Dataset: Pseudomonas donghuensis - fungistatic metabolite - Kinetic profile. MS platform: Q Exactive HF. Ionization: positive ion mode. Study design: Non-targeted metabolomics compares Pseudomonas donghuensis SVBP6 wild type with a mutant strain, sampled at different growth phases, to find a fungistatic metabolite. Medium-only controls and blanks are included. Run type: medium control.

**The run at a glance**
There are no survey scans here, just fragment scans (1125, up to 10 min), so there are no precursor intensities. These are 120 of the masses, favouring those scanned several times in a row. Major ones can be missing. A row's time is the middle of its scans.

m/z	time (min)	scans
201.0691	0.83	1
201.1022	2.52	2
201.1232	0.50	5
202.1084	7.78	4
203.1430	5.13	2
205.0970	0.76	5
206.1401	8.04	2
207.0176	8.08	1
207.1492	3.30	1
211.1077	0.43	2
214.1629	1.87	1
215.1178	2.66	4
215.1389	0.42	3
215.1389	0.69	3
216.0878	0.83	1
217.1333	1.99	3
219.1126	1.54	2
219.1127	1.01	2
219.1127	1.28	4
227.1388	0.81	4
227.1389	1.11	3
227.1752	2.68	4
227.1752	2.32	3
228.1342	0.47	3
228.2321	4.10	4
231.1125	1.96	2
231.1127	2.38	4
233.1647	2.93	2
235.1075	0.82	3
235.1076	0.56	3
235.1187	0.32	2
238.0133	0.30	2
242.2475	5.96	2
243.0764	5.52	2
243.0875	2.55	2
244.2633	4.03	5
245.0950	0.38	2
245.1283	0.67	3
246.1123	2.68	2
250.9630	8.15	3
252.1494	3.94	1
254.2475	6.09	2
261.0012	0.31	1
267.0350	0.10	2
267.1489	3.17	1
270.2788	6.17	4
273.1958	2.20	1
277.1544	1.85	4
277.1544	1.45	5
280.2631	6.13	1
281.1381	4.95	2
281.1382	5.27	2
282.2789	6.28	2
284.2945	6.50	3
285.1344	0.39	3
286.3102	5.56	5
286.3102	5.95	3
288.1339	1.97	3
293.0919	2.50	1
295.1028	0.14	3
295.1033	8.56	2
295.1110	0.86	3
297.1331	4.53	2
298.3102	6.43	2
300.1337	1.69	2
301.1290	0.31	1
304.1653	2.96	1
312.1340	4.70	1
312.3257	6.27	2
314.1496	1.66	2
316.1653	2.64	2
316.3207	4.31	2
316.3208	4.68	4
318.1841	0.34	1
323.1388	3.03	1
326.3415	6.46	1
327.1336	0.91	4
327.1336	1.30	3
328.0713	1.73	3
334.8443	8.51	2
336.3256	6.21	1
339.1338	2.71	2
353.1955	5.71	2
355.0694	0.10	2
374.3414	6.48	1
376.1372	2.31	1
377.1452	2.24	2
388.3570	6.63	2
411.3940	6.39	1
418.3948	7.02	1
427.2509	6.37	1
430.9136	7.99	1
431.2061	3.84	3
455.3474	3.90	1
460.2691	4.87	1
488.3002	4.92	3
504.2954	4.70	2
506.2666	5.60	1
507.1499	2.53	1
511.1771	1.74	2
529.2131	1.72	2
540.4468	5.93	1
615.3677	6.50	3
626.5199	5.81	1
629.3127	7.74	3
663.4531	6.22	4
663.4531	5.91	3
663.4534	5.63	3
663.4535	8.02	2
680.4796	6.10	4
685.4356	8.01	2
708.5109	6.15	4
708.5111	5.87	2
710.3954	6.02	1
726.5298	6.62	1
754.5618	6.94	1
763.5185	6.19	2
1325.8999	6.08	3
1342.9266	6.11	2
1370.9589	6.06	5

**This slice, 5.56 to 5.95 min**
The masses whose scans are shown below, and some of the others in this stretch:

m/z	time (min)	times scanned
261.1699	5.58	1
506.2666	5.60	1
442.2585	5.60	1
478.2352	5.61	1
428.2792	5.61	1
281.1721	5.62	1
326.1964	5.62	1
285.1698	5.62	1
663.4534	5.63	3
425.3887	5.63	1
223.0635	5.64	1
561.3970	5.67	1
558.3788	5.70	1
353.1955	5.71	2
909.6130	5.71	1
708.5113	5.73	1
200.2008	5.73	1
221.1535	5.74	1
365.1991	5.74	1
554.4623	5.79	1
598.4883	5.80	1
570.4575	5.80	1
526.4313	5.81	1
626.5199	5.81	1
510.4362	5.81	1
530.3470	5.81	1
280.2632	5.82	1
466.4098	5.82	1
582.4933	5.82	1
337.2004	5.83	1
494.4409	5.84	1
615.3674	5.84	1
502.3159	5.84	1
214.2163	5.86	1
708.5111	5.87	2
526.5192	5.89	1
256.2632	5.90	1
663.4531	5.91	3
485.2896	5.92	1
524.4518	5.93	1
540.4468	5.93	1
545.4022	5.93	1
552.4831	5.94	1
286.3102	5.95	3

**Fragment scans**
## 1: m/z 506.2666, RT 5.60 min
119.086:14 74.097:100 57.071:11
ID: By mass alone: 119.086 C9H11+, 74.097 C4H12N+. Ranked ion formulas (unconfirmed): C27H41NO6P+, score 0.46. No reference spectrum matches.

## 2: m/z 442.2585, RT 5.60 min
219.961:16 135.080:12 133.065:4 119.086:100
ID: Ranked ion formulas (unconfirmed): C26H36NO5+, score 0.85. If C26H36NO5+: fragment formulas: 135.080 C9H11O+, 133.065 C9H9O+, 119.086 C9H11+. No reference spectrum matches.

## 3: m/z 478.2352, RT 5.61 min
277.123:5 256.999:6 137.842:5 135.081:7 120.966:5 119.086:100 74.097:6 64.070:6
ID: By mass alone: 135.081 C9H11O+, 119.086 C9H11+, 74.097 C4H12N+. No confident formula. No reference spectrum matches.

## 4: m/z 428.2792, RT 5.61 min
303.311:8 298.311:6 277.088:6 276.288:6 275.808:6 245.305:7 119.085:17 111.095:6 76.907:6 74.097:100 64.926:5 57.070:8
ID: By mass alone: 119.085 C9H11+, 57.070 C4H9+. No confident formula. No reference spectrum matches.

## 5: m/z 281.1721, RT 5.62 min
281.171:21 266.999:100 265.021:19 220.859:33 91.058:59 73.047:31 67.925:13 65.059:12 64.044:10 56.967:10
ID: Reads as siloxane background ion.

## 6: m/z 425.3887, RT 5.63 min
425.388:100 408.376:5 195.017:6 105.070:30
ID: Ion formula C29H49N2+; adduct and structure open.
Chance of each structure for C29H48N2 [M+H]+: 1-(3-benzylnonadecan-4-yl)imidazole, CCCCCCCCCCCCCCCC(C(CC)Cc1ccccc1)n1ccnc1, p=14%; 1-(3-benzyl-2-methyloctadecan-4-yl)imidazole, CCCCCCCCCCCCCCC(C(Cc1ccccc1)C(C)C)n1ccnc1, p=3%; something else, p=83%
Peak formulas, by exact mass: 105.070 C8H9+; 425.388 C29H49N2+ (precursor)

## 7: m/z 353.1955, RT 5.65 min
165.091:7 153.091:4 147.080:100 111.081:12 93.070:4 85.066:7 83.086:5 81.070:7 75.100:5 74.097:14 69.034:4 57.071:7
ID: Ion C19H29O6+, likely [M+H]+ of C19H28O6; structure open.
Peak formulas, by exact mass: 57.071 C4H9+; 69.034 C4H5O+; 81.070 C6H9+; 83.086 C6H11+; 85.066 C5H9O+; 93.070 C7H9+; 111.081 C7H11O+; 147.080 C10H11O+; 153.091 C9H13O2+; 165.091 C10H13O2+

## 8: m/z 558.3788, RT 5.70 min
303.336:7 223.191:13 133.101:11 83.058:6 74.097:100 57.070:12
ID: By mass alone: 133.101 C10H13+, 57.070 C4H9+. No confident formula. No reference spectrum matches.

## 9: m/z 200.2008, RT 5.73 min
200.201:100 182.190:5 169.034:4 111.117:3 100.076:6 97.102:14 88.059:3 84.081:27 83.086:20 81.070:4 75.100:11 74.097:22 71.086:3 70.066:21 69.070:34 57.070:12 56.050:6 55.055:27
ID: Ion C12H26NO+, likely [M+H]+ of C12H25NO; structure open.
Peak formulas, by exact mass: 55.055 C4H7+; 56.050 C3H6N+; 57.070 C4H9+; 69.070 C5H9+; 70.066 C4H8N+; 71.086 C5H11+; 74.097 C4H12N+; 81.070 C6H9+; 83.086 C6H11+; 84.081 C5H10N+; 97.102 C7H13+; 100.076 C5H10NO+; 111.117 C8H15+; 182.190 C12H24N+; 200.201 C12H26NO+ (precursor)

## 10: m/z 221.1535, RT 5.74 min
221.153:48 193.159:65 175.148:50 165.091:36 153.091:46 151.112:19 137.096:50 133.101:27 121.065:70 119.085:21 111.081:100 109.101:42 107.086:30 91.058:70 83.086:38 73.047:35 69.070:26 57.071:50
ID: Ion formula C14H21O2+; adduct and structure open.
Peak formulas, by exact mass: 57.071 C4H9+; 69.070 C5H9+; 83.086 C6H11+; 107.086 C8H11+; 109.101 C8H13+; 111.081 C7H11O+; 119.085 C9H11+; 121.065 C8H9O+; 133.101 C10H13+; 137.096 C9H13O+; 151.112 C10H15O+; 153.091 C9H13O2+; 165.091 C10H13O2+; 175.148 C13H19+; 193.159 C13H21O+; 221.153 C14H21O2+ (precursor)

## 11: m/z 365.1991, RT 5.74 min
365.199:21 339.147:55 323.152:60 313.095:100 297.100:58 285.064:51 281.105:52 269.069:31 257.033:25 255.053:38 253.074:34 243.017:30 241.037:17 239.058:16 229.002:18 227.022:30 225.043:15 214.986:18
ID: Reads as iron adduct ion (FeC16H37O5+).

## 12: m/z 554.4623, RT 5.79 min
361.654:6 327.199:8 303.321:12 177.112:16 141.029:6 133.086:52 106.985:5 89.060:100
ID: Ion C29H64NO8+, likely [M+NH4]+ of C29H60O8; structure open.
Chance of each structure for C29H60O8 [M+NH4]+: CCCCCCCCCCCCCCCOCCOCCOCCOCCOCCOCCOCCO, p=24%; CCCCCCCCCCCCCC(C)OCCOCCOCCOCCOCCOCCOCCO (in silico), p=6%; something else, p=70%

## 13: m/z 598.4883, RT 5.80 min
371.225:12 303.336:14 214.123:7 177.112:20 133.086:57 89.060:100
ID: Ion C31H68NO9+, likely [M+NH4]+ of C31H64O9; structure open.
Chance of each structure for C31H64O9 [M+NH4]+: CCCCCCCCCCCCCCCOCCOCCOCCOCCOCCOCCOCCOCCO, p=26%; CCCCCCCCCCCCCC(C)OCCOCCOCCOCCOCCOCCOCCOCCO (in silico), p=5%; CC(C)CCCC(C)CCCC(C)CCOCCOCCOCCOCCOCCOCCOCCOCCO, p=4%; something else, p=65%
Peak formulas, by exact mass: 214.123 C14H16NO+

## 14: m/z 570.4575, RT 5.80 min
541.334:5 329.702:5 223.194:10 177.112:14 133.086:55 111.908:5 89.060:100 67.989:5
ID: Ion C29H64NO9+, likely [M+NH4]+ of C29H60O9; structure open. Class: Organooxygen compounds.
Chance of each structure for C29H60O9 [M+NH4]+: CCCCCCCCCCCC(C)OCCOCCOCCOCCOCCOCCOCCOCCO, p=26%; CCCCCCCCCCCCCOCCOCCOCCOCCOCCOCCOCCOCCO, p=14%; CCCCCCCCCCC(CC)OCCOCCOCCOCCOCCOCCOCCOCCO (in silico), p=4%; CCCCCCC(CCCCCC)OCCOCCOCCOCCOCCOCCOCCOCCO (in silico), p=3%; something else, p=53%
Peak formulas, by exact mass: 89.060 C4H9O2+; 133.086 C6H13O3+; 177.112 C8H17O4+

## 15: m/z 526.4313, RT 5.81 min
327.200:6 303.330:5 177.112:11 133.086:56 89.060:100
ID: Ion C27H60NO8+, likely [M+NH4]+ of C27H56O8; structure open. Class: Organooxygen compounds.
Chance of each structure for C27H56O8 [M+NH4]+: CCCCCCCCCCCCCOCCOCCOCCOCCOCCOCCOCCO, p=19%; CCCCCCCCCCCC(C)OCCOCCOCCOCCOCCOCCOCCO (in silico), p=10%; something else, p=71%

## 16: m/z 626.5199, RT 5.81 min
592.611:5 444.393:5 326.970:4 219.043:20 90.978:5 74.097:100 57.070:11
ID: By mass alone: 74.097 C4H12N+, 57.070 C4H9+. No confident formula. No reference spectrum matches.

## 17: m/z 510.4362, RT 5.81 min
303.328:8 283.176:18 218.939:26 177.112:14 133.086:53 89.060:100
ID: Ion C27H60NO7+, likely [M+NH4]+ of C27H56O7; structure open.
Chance of each structure for C27H56O7 [M+NH4]+: CCCCCCCCCCCCCCCOCCOCCOCCOCCOCCOCCO, p=36%; CCCCCCCCCCCCCC(C)OCCOCCOCCOCCOCCOCCO (in silico), p=7%; something else, p=57%
Peak formulas, by exact mass: 283.176 C12H27O7+

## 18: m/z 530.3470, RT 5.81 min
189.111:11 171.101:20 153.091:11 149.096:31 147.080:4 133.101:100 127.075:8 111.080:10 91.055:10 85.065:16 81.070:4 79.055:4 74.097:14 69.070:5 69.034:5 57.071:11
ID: Ion C31H48NO6+, likely [M+NH4]+ of C31H44O6; structure open. Class: Benzene and substituted derivatives.
Peak formulas, by exact mass: 57.071 C4H9+; 69.034 C4H5O+; 69.070 C5H9+; 79.055 C6H7+; 81.070 C6H9+; 85.065 C5H9O+; 91.055 C7H7+; 111.080 C7H11O+; 127.075 C7H11O2+; 133.101 C10H13+; 147.080 C10H11O+; 149.096 C10H13O+; 153.091 C9H13O2+; 171.101 C9H15O3+; 189.111 C9H17O4+

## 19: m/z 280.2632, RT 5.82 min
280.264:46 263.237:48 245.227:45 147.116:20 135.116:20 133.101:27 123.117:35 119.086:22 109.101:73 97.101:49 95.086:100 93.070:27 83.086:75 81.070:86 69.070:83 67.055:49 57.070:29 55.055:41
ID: Tentatively the lipid FA 18:2 amide (C18H33NO, [M+H]+).
Peak formulas, by exact mass: 55.055 C4H7+; 57.070 C4H9+; 67.055 C5H7+; 69.070 C5H9+; 81.070 C6H9+; 83.086 C6H11+; 93.070 C7H9+; 95.086 C7H11+; 97.101 C7H13+; 109.101 C8H13+; 119.086 C9H11+; 123.117 C9H15+; 133.101 C10H13+; 135.116 C10H15+; 147.116 C11H15+; 245.227 C18H29+; 263.237 C18H31O+; 280.264 C18H34NO+ (precursor)

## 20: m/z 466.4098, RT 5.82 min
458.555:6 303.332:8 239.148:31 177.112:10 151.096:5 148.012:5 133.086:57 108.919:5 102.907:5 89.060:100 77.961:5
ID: Ion C25H56NO6+, likely [M+NH4]+ of C25H52O6; structure open.
Chance of each structure for C25H52O6 [M+NH4]+: CCCCCCCCCCCCCCCOCCOCCOCCOCCOCCO, p=29%; CCCCCCCCCCCCCC(C)OCCOCCOCCOCCOCCO (in silico), p=6%; something else, p=65%
Peak formulas, by exact mass: 151.096 C6H15O4+; 239.148 C10H23O6+

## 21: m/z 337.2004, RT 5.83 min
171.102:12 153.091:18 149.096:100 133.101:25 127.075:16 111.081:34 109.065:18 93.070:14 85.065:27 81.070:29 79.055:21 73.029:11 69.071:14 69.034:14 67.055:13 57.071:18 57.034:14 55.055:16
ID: Ion C19H29O5+, likely [M+H]+ of C19H28O5; structure open.
Peak formulas, by exact mass: 55.055 C4H7+; 57.034 C3H5O+; 57.071 C4H9+; 67.055 C5H7+; 69.034 C4H5O+; 69.071 C5H9+; 73.029 C3H5O2+; 79.055 C6H7+; 81.070 C6H9+; 85.065 C5H9O+; 93.070 C7H9+; 109.065 C7H9O+; 111.081 C7H11O+; 127.075 C7H11O2+; 133.101 C10H13+; 149.096 C10H13O+; 153.091 C9H13O2+; 171.102 C9H15O3+

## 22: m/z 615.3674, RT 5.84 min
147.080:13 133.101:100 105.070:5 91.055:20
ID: Ranked ion formulas (unconfirmed): C39H51O6+, score 0.80. Top candidate: [M+H]+ of C39H50O6. If C39H51O6+: assigned product ions: 147.080 C10H11O+, 133.101 C10H13+, 105.070 C8H9+, 91.055 C7H7+. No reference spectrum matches.

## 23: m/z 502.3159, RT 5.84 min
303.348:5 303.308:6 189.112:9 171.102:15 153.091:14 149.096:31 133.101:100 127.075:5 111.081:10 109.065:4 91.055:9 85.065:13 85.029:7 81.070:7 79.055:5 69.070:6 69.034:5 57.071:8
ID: [M+NH4]+ of C29H40O6, probably CCCc1ccc(C2OC(C(O)CO)C3OC(c4ccc(CCC)cc4)OC(CCC)C3O2)cc1. Class: Benzene and substituted derivatives.
Chance of each structure for C29H40O6 [M+NH4]+: CCCc1ccc(C2OC(C(O)CO)C3OC(c4ccc(CCC)cc4)OC(CCC)C3O2)cc1, p=79%; something else, p=21%
Peak formulas, by exact mass: 57.071 C4H9+; 69.034 C4H5O+; 69.070 C5H9+; 79.055 C6H7+; 81.070 C6H9+; 85.029 C4H5O2+; 85.065 C5H9O+; 91.055 C7H7+ benzyl/tropylium; 109.065 C7H9O+; 111.081 C7H11O+; 127.075 C7H11O2+; 133.101 C10H13+; 149.096 C10H13O+; 153.091 C9H13O2+; 171.102 C9H15O3+; 189.112 C9H17O4+

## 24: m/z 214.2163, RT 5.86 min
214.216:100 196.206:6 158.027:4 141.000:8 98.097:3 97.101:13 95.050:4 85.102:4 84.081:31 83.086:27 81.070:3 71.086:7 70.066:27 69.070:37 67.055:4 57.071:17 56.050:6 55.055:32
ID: Ion C13H28NO+, likely [M+H]+ of C13H27NO; structure open.
Peak formulas, by exact mass: 55.055 C4H7+; 56.050 C3H6N+; 57.071 C4H9+; 67.055 C5H7+; 69.070 C5H9+; 70.066 C4H8N+; 71.086 C5H11+; 81.070 C6H9+; 83.086 C6H11+; 84.081 C5H10N+; 85.102 C6H13+; 97.101 C7H13+; 98.097 C6H12N+; 196.206 C13H26N+; 214.216 C13H28NO+ (precursor)

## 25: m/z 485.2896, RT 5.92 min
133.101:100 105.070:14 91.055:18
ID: Appears at about the same time as scan 23, and the two masses fit one molecule, C29H40O6, as [M+NH4]+ there and [M+H]+ here. [M+H]+ of C29H40O6, probably CCCc1ccc(C2OC(C(O)CO)C3OC(c4ccc(CCC)cc4)OC(CCC)C3O2)cc1. Class: Benzene and substituted derivatives.
Chance of each structure for C29H40O6 [M+H]+: CCCc1ccc(C2OC(C(O)CO)C3OC(c4ccc(CCC)cc4)OC(CCC)C3O2)cc1, p=87%; something else, p=13%
Peak formulas, by exact mass: 91.055 C7H7+ benzyl/tropylium; 105.070 C8H9+; 133.101 C10H13+

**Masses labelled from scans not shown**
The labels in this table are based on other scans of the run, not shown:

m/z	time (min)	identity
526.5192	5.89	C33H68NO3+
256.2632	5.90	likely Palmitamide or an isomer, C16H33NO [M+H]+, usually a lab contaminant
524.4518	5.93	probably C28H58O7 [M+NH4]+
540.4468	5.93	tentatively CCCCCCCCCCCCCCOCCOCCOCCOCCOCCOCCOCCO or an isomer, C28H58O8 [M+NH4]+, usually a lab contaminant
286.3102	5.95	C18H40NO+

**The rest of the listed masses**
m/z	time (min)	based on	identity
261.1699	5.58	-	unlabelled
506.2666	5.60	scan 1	unlabelled
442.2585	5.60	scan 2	unlabelled
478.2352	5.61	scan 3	unlabelled
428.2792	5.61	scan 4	unlabelled
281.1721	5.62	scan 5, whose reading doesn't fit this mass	unlabelled
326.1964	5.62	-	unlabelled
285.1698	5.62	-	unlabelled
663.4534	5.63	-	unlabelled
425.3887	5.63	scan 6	C29H49N2+
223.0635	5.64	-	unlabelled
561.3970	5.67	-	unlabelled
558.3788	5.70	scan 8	unlabelled
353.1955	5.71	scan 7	probably C19H28O6 [M+H]+
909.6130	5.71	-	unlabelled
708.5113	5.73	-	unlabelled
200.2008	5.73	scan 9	probably C12H25NO [M+H]+
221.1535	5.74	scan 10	C14H21O2+
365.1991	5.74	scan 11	probably an iron adduct ion
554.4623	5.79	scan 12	probably C29H60O8 [M+NH4]+
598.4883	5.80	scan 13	probably C31H64O9 [M+NH4]+
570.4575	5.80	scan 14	probably C29H60O9 [M+NH4]+
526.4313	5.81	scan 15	probably C27H56O8 [M+NH4]+
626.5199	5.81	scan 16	unlabelled
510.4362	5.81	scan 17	probably C27H56O7 [M+NH4]+
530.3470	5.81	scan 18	probably C31H44O6 [M+NH4]+
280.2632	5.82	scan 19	tentatively FA 18:2 amide, C18H33NO [M+H]+
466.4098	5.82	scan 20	probably C25H52O6 [M+NH4]+
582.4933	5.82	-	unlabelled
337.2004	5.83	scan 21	probably C19H28O5 [M+H]+
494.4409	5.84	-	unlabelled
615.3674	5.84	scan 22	unlabelled
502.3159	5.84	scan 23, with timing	probably [M+NH4]+ of the molecule that gives 485.2896 (C29H40O6)
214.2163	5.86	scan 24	probably C13H27NO [M+H]+
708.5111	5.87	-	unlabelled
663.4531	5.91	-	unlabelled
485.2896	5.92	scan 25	likely CCCc1ccc(C2OC(C(O)CO)C3OC(c4ccc(CCC)cc4)OC(CCC)C3O2)cc1, C29H40O6 [M+H]+
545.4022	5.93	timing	probably [M+Na]+ of the molecule that gives 540.4468 (tentatively CCCCCCCCCCCCCCOCCOCCOCCOCCOCCOCCOCCO or an isomer), usually a lab contaminant
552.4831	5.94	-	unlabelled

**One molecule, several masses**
- At 5.92 min, 2 masses probably come from one molecule, likely CCCc1ccc(C2OC(C(O)CO)C3OC(c4ccc(CCC)cc4)OC(CCC)C3O2)cc1 (C29H40O6): 485.2896 [M+H]+ and 502.3159 [M+NH4]+.
- At 5.93 min, 2 masses probably come from one molecule, tentatively CCCCCCCCCCCCCCOCCOCCOCCOCCOCCOCCOCCO or an isomer (C28H58O8), usually a lab contaminant: 540.4468 [M+NH4]+ and 545.4022 [M+Na]+.